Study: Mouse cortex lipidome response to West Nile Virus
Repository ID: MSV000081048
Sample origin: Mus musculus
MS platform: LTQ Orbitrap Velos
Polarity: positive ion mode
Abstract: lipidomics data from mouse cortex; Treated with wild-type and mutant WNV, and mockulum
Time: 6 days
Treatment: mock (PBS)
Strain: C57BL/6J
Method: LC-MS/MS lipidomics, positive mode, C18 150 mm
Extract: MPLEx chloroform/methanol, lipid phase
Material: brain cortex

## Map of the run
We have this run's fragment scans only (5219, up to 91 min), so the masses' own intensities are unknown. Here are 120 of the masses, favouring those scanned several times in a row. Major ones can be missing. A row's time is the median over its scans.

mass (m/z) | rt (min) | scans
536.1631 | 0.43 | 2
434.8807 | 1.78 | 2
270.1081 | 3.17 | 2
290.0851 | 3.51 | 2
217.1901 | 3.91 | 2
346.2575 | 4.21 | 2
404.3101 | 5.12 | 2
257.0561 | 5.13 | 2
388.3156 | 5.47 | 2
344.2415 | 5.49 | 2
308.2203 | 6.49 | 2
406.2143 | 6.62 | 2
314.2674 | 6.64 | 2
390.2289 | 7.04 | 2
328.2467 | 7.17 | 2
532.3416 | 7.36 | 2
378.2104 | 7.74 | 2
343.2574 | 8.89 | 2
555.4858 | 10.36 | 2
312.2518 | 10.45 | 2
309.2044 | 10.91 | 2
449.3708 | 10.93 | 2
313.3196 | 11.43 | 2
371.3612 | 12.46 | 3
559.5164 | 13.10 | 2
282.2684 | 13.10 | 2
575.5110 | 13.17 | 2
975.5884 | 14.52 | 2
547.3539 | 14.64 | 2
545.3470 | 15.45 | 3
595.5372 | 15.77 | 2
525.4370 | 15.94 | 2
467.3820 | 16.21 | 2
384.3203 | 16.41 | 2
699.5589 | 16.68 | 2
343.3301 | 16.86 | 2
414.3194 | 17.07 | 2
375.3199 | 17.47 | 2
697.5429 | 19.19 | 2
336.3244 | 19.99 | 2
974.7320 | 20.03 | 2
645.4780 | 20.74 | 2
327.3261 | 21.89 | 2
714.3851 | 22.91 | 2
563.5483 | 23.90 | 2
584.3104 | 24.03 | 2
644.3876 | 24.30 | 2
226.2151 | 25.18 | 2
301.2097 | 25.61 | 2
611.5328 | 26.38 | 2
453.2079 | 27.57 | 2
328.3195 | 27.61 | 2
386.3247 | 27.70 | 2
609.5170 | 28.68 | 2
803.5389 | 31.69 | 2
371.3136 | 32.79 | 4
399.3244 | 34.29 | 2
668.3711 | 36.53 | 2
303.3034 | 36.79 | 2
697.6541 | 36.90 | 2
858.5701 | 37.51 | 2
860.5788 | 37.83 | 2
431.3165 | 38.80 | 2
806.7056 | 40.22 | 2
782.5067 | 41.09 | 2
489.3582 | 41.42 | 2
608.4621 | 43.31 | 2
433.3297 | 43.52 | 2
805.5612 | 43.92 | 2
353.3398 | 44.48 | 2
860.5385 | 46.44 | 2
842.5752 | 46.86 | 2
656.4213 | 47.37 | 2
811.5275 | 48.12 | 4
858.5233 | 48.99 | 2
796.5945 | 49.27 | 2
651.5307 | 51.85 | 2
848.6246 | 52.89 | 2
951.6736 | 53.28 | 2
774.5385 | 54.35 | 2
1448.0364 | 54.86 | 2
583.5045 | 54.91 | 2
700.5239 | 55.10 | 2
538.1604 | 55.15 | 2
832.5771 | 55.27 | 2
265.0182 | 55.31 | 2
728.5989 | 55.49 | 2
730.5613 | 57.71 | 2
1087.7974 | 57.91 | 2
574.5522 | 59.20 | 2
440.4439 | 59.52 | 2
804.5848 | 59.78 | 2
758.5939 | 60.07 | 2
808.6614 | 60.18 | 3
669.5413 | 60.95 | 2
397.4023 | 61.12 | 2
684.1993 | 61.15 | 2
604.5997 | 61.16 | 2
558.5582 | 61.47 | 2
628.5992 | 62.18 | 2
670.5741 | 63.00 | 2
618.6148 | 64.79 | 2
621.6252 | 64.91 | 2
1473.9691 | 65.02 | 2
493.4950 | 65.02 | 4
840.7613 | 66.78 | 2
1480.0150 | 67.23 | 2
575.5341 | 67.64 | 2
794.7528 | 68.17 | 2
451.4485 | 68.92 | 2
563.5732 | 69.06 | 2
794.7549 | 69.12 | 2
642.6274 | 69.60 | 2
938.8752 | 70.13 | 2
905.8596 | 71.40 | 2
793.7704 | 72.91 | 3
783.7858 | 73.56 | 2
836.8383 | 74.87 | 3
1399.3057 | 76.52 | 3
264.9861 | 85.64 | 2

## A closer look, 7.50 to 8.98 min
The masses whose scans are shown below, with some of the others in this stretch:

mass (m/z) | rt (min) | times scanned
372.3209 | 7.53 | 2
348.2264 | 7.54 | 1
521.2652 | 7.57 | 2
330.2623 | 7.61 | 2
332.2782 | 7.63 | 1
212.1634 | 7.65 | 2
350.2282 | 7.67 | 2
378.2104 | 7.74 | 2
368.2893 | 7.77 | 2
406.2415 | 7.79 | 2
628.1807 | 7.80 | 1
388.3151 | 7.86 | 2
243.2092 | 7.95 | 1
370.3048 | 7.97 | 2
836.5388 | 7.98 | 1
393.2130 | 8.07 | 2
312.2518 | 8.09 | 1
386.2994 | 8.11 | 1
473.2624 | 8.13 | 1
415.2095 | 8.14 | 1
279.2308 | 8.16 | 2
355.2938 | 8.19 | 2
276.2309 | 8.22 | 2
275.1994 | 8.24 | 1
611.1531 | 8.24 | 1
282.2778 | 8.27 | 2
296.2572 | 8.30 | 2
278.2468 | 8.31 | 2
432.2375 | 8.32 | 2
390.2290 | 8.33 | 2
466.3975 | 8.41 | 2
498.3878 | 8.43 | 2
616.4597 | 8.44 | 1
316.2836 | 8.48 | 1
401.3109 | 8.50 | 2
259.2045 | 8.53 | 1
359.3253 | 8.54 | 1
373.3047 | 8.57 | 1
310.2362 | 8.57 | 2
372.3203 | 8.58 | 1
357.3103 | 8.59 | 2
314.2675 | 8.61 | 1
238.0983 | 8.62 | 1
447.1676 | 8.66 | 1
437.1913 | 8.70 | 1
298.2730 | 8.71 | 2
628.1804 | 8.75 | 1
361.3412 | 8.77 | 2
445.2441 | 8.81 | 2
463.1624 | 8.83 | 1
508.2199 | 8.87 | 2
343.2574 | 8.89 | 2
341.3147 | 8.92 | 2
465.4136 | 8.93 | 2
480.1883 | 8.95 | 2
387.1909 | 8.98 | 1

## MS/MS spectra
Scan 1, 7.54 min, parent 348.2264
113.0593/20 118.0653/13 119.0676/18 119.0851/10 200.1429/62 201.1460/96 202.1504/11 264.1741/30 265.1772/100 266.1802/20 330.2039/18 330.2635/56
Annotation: Formula candidates: C19H30N3O3+, score 0.68. Top candidate: [M+H]+ of C19H29N3O3. If C19H30N3O3+: assigned ions: 200.1429 C14H18N+, 119.0851 C9H11+, 118.0653 C8H8N+, 113.0593 C6H9O2+. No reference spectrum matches.

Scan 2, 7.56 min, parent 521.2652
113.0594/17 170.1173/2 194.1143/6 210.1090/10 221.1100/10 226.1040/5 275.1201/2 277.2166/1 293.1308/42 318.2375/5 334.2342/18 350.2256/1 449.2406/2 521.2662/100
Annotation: Fragments with one fitting formula: 113.0594 C6H9O2+. Formula candidates: C27H41N2O6S+, score 0.17. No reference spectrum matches.

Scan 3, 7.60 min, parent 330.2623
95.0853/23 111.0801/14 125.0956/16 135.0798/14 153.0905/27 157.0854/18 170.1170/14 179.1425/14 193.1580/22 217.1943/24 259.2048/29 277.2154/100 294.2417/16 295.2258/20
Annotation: Fragment formulas: 277.2154 C18H29O2+, 259.2048 C18H27O+. Ion formula C18H36NO4+; adduct and structure open. (p = 0.99)

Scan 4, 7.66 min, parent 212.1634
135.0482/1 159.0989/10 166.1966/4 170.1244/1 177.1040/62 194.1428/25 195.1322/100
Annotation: Tentative composition C12H22NO2+. Much of the strong signal is not assigned to this ion.

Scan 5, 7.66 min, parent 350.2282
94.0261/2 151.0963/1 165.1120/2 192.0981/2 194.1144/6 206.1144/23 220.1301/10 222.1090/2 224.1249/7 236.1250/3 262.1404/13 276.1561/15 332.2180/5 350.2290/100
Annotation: Peaks explained: 276.1561 C14H23NNaO3+, 206.1144 C10H17NNaO2+. C18H33NNaO4+; most likely C18H33NO4 as [M+Na]+. No structure assigned. (p = 0.97)

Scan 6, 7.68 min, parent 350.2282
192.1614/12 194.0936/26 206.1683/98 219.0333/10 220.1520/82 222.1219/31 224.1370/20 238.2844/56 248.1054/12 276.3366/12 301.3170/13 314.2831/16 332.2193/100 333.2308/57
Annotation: Precursor loses H2O to 332.2193. Ion formula C18H33NNaO4+; adduct and structure open. A better scan would help confirm this.

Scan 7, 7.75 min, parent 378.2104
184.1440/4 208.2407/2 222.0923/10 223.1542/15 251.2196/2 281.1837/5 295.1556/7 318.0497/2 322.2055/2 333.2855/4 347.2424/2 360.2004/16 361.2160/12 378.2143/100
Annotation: Precursor loses H2O to 360.2004. No confident formula. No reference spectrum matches.

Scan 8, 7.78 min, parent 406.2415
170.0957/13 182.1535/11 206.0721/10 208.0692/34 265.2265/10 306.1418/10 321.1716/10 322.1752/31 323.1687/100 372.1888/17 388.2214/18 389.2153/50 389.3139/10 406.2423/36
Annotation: Precursor loses NH3 to 389.2153. Fragments with one fitting formula: 170.0957 C12H12N+. No confident formula. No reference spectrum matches.

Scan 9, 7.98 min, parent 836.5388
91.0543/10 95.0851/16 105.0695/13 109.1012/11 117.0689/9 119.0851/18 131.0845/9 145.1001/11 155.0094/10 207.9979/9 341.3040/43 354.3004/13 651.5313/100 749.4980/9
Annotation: Fragment formulas: 354.3004 C21H40NO3+, 341.3040 C21H41O3+, 145.1001 C11H13+, 119.0851 C9H11+, 105.0695 C8H9+, 95.0851 C7H11+. Level 3: PS 40:6 | C46H78NO10P | [M+H]+.

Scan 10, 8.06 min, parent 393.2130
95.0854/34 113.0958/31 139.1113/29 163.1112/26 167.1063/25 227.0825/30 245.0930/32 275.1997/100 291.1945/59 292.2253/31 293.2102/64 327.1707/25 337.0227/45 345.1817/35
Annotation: Fragments with one fitting formula: 163.1112 C11H15O+, 139.1113 C9H15O+, 113.0958 C7H13O+, 95.0854 C7H11+. No confident formula. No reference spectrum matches.

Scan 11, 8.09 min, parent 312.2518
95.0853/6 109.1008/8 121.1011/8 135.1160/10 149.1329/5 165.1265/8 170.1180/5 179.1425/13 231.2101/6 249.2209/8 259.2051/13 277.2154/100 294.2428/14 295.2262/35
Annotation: Fragment formulas: 295.2262 C18H31O3+, 277.2154 C18H29O2+. C18H34NO3+; most likely C18H30O3 as [M+NH4]+. No structure assigned. (p = 0.71).
Candidates for C18H30O3 [M+NH4]+, with the chance of each: 8-(5-hexylfuran-2-yl)octanoic acid, CCCCCCc1ccc(CCCCCCCC(=O)O)o1, p=9% | not listed, p=91%

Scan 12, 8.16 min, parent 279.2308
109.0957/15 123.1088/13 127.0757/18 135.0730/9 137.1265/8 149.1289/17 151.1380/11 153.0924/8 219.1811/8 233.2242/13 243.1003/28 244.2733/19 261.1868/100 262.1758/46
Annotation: Tentative composition C18H31O2+. Much of the strong signal is not assigned to this ion.

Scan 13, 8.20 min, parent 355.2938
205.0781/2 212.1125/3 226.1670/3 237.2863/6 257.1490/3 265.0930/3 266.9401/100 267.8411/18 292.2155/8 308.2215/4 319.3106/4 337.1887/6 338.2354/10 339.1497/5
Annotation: Tentative composition C20H39N2O3+. A better scan would help confirm this. Much of the strong signal is not assigned to this ion.

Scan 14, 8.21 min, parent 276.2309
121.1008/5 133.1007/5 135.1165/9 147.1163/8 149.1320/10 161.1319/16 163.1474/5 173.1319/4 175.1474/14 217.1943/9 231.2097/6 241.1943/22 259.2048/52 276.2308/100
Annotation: Fragments: 259.2048 C18H27O+, 241.1943 C18H25+, 175.1474 C13H19+, 161.1319 C12H17+, 149.1320 C11H17+, 135.1165 C10H15+. Ion formula C18H30NO+; adduct and structure open. (p = 0.98)

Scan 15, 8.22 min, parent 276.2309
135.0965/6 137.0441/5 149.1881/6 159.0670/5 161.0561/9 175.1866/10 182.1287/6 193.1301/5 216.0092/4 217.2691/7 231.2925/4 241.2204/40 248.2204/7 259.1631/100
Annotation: Ion formula C18H30NO+; adduct and structure open. A better scan would help confirm this. Much of the strong signal is not assigned to this ion.

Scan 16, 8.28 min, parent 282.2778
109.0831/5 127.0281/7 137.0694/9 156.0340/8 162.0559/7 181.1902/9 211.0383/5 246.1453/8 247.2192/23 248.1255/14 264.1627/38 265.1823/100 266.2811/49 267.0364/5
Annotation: Tentative composition C18H36NO+. Much of the strong signal is not assigned to this ion.

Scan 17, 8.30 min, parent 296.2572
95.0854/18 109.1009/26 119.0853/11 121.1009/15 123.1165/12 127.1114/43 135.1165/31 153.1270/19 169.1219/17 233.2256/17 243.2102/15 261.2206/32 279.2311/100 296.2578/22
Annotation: Fragment formulas: 279.2311 C18H31O2+, 261.2206 C18H29O+, 135.1165 C10H15+, 127.1114 C8H15O+. Ion formula C18H34NO2+; adduct and structure open. (p = 0.98)

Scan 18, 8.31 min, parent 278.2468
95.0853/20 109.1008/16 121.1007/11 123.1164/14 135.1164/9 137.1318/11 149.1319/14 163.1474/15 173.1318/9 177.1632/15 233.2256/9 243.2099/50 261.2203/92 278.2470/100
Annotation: Peaks explained: 261.2203 C18H29O+, 243.2099 C18H27+, 109.1008 C8H13+, 95.0853 C7H11+. Ion formula C18H32NO+; adduct and structure open. (p = 0.99)

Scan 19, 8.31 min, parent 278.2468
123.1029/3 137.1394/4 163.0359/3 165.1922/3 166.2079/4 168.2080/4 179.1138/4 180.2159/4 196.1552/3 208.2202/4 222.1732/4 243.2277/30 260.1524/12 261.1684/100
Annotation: Ion formula C18H32NO+; adduct and structure open. A better scan would help confirm this. Much of the strong signal is not assigned to this ion.

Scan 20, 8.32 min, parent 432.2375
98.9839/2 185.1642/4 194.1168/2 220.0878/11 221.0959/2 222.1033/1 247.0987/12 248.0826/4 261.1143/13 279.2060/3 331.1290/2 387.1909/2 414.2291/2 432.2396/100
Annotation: Precursor loses H2O to 414.2291. No confident formula. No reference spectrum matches.

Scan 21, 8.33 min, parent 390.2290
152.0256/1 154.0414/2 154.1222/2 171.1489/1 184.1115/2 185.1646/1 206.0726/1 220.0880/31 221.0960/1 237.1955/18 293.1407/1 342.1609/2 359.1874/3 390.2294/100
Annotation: Precursor loses CH5N to 359.1874. Fragments with one fitting formula: 154.1222 C9H16NO+. Formula candidates: C22H33ClN3O+, score 0.27. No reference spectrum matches.

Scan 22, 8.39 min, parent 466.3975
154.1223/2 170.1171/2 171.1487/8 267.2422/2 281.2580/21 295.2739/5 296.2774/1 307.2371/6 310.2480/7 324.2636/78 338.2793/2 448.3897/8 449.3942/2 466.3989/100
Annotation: Formula only (level 4): C27H51N3O3, [M+H]+.

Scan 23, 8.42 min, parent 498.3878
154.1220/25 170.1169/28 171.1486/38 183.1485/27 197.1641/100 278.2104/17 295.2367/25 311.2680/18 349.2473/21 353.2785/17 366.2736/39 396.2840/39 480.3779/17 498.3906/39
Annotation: Peaks explained: 396.2840 C21H38N3O4+, 366.2736 C20H36N3O3+, 197.1641 C11H21N2O+. Tentative composition C27H52N3O5+. (p = 0.78)

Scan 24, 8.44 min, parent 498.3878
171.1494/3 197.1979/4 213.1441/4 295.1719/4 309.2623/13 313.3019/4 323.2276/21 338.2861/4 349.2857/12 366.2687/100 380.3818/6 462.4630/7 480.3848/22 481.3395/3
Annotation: Tentative composition C27H52N3O5+.

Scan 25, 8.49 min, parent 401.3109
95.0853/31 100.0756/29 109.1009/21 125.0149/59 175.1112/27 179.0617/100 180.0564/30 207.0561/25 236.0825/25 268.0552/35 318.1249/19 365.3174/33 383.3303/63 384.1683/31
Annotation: Fragments with one fitting formula: 109.1009 C8H13+, 100.0756 C5H10NO+, 95.0853 C7H11+. No confident formula. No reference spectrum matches.

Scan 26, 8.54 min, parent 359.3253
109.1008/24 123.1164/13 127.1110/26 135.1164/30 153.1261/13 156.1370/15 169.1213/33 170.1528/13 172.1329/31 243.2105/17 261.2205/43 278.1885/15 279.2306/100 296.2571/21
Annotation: Fragments with one fitting formula: 172.1329 C9H18NO2+, 135.1164 C10H15+, 123.1164 C9H15+, 109.1008 C8H13+. Formula candidates: C20H43N2O3+, score 0.09. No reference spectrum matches.

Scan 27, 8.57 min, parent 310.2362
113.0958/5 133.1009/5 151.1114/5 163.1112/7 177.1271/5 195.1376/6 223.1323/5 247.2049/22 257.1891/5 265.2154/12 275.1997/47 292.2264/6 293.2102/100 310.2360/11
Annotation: Assigned ions: 293.2102 C18H29O3+, 292.2264 C18H30NO2+, 275.1997 C18H27O2+, 265.2154 C17H29O2+, 247.2049 C17H27O+, 163.1112 C11H15O+. Ion formula C18H32NO3+; adduct and structure open. (p = 1.00)

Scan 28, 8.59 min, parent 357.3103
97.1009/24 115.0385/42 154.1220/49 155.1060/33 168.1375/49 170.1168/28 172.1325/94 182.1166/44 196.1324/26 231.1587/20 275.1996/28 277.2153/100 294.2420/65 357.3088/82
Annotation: Fragments with one fitting formula: 115.0385 C5H7O3+, 97.1009 C7H13+. Formula candidates: C20H41N2O3+, score 0.14. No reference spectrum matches.

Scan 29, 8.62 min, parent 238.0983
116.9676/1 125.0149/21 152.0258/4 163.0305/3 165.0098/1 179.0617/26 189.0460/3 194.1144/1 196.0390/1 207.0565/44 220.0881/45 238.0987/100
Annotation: Neutral losses: H2O (water) to 220.0881, CH5N (methylamine) to 207.0565. Neutral formula C13H16ClNO ([M+H]+); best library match Ketamine, SMILES CNC1(c2ccccc2Cl)CCCCC1=O. (Benzene and substituted derivatives)

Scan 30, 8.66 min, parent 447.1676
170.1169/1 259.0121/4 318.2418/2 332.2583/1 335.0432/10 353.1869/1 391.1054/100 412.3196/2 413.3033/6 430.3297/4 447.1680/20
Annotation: Precursor loses C4H8 to 391.1054. Formula candidates: C29H23N2O3+, score 0.40. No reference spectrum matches.

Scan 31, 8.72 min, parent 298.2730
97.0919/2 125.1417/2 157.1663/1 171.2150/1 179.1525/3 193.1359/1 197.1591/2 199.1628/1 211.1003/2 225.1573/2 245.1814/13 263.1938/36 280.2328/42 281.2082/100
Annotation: Ion formula C18H36NO2+; adduct and structure open. A better scan would help confirm this. Much of the strong signal is not assigned to this ion.

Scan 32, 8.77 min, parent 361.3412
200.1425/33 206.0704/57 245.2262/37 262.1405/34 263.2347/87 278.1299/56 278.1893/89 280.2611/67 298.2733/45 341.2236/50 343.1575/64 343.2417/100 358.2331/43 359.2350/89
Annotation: No confident formula. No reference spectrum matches.

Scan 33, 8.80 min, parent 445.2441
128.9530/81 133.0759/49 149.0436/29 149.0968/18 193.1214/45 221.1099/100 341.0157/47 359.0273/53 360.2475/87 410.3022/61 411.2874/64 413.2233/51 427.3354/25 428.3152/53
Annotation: Fragments with one fitting formula: 133.0759 C8H9N2+. No confident formula. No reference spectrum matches.

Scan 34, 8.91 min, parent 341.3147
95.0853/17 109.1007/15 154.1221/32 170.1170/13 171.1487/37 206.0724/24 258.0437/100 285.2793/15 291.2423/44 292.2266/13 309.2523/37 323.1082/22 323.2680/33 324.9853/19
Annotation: Fragments with one fitting formula: 171.1487 C9H19N2O+, 170.1170 C9H16NO2+, 154.1221 C9H16NO+, 109.1007 C8H13+, 95.0853 C7H11+. No confident formula. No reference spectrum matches.

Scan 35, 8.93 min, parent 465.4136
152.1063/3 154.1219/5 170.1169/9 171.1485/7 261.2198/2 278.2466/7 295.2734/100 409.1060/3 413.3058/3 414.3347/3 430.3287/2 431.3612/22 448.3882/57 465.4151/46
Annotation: C27H53N4O2+; most likely C27H52N4O2 as [M+H]+. No structure assigned. (p = 0.78)

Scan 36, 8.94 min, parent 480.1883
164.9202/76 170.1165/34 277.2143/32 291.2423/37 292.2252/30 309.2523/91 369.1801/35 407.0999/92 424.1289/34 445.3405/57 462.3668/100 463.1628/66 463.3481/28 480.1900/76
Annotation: Precursor loses NH3 to 463.1628. No confident formula. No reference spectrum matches.

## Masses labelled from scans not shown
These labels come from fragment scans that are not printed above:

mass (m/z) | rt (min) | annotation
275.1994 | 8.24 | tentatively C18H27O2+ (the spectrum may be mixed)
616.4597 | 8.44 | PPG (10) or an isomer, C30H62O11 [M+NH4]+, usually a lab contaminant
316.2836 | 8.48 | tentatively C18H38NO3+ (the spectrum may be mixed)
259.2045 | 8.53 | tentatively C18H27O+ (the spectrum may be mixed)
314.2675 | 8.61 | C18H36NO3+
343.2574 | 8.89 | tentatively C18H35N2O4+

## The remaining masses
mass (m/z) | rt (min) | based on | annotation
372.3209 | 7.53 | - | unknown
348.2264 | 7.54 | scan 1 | unknown
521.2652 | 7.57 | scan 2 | unknown
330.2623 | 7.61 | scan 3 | C18H36NO4+
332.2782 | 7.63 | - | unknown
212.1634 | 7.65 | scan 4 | tentatively C12H22NO2+ (the spectrum may be mixed)
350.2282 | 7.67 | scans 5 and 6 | probably C18H33NO4 [M+Na]+
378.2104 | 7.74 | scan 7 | unknown
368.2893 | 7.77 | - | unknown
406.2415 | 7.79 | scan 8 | unknown
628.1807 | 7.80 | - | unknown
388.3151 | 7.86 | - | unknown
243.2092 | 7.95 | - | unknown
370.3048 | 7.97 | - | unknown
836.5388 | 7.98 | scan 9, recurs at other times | PS 40:6, C46H78NO10P [M+H]+ (perhaps background, or a peak's tail)
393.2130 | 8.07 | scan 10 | unknown
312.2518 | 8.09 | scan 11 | probably C18H30O3 [M+NH4]+
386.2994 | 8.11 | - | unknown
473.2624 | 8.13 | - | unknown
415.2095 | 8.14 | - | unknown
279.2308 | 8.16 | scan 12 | tentatively C18H31O2+ (the spectrum may be mixed)
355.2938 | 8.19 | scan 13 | tentatively C20H39N2O3+ (the spectrum may be mixed)
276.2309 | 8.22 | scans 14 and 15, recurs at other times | C18H30NO+ (perhaps background, or a peak's tail)
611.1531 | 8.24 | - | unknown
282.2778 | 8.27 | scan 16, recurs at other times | tentatively C18H36NO+ (the spectrum may be mixed) (perhaps background, or a peak's tail)
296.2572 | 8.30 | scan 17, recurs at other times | C18H34NO2+ (perhaps background, or a peak's tail)
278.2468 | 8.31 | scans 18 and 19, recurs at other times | C18H32NO+ (perhaps background, or a peak's tail)
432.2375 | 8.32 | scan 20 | unknown
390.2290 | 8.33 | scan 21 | unknown
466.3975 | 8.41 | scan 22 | probably C27H51N3O3 [M+H]+
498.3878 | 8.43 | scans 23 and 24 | tentatively C27H52N3O5+
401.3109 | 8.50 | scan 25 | unknown
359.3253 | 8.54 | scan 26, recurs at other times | unknown (perhaps background, or a peak's tail)
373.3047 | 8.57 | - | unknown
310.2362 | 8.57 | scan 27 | C18H32NO3+
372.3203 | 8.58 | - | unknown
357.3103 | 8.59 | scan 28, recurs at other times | unknown (perhaps background, or a peak's tail)
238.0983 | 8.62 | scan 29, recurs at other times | putatively Ketamine, C13H16ClNO [M+H]+ (perhaps background, or a peak's tail)
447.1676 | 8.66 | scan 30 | unknown
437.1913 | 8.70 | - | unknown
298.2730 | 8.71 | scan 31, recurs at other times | probably C18H36NO2+ (the spectrum may be mixed) (perhaps background, or a peak's tail)
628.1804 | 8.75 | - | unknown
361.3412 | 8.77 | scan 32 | unknown
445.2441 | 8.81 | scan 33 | unknown
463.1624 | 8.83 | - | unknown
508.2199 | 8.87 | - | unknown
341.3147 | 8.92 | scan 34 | unknown
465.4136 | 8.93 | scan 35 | probably C27H52N4O2 [M+H]+
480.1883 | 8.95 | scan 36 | unknown
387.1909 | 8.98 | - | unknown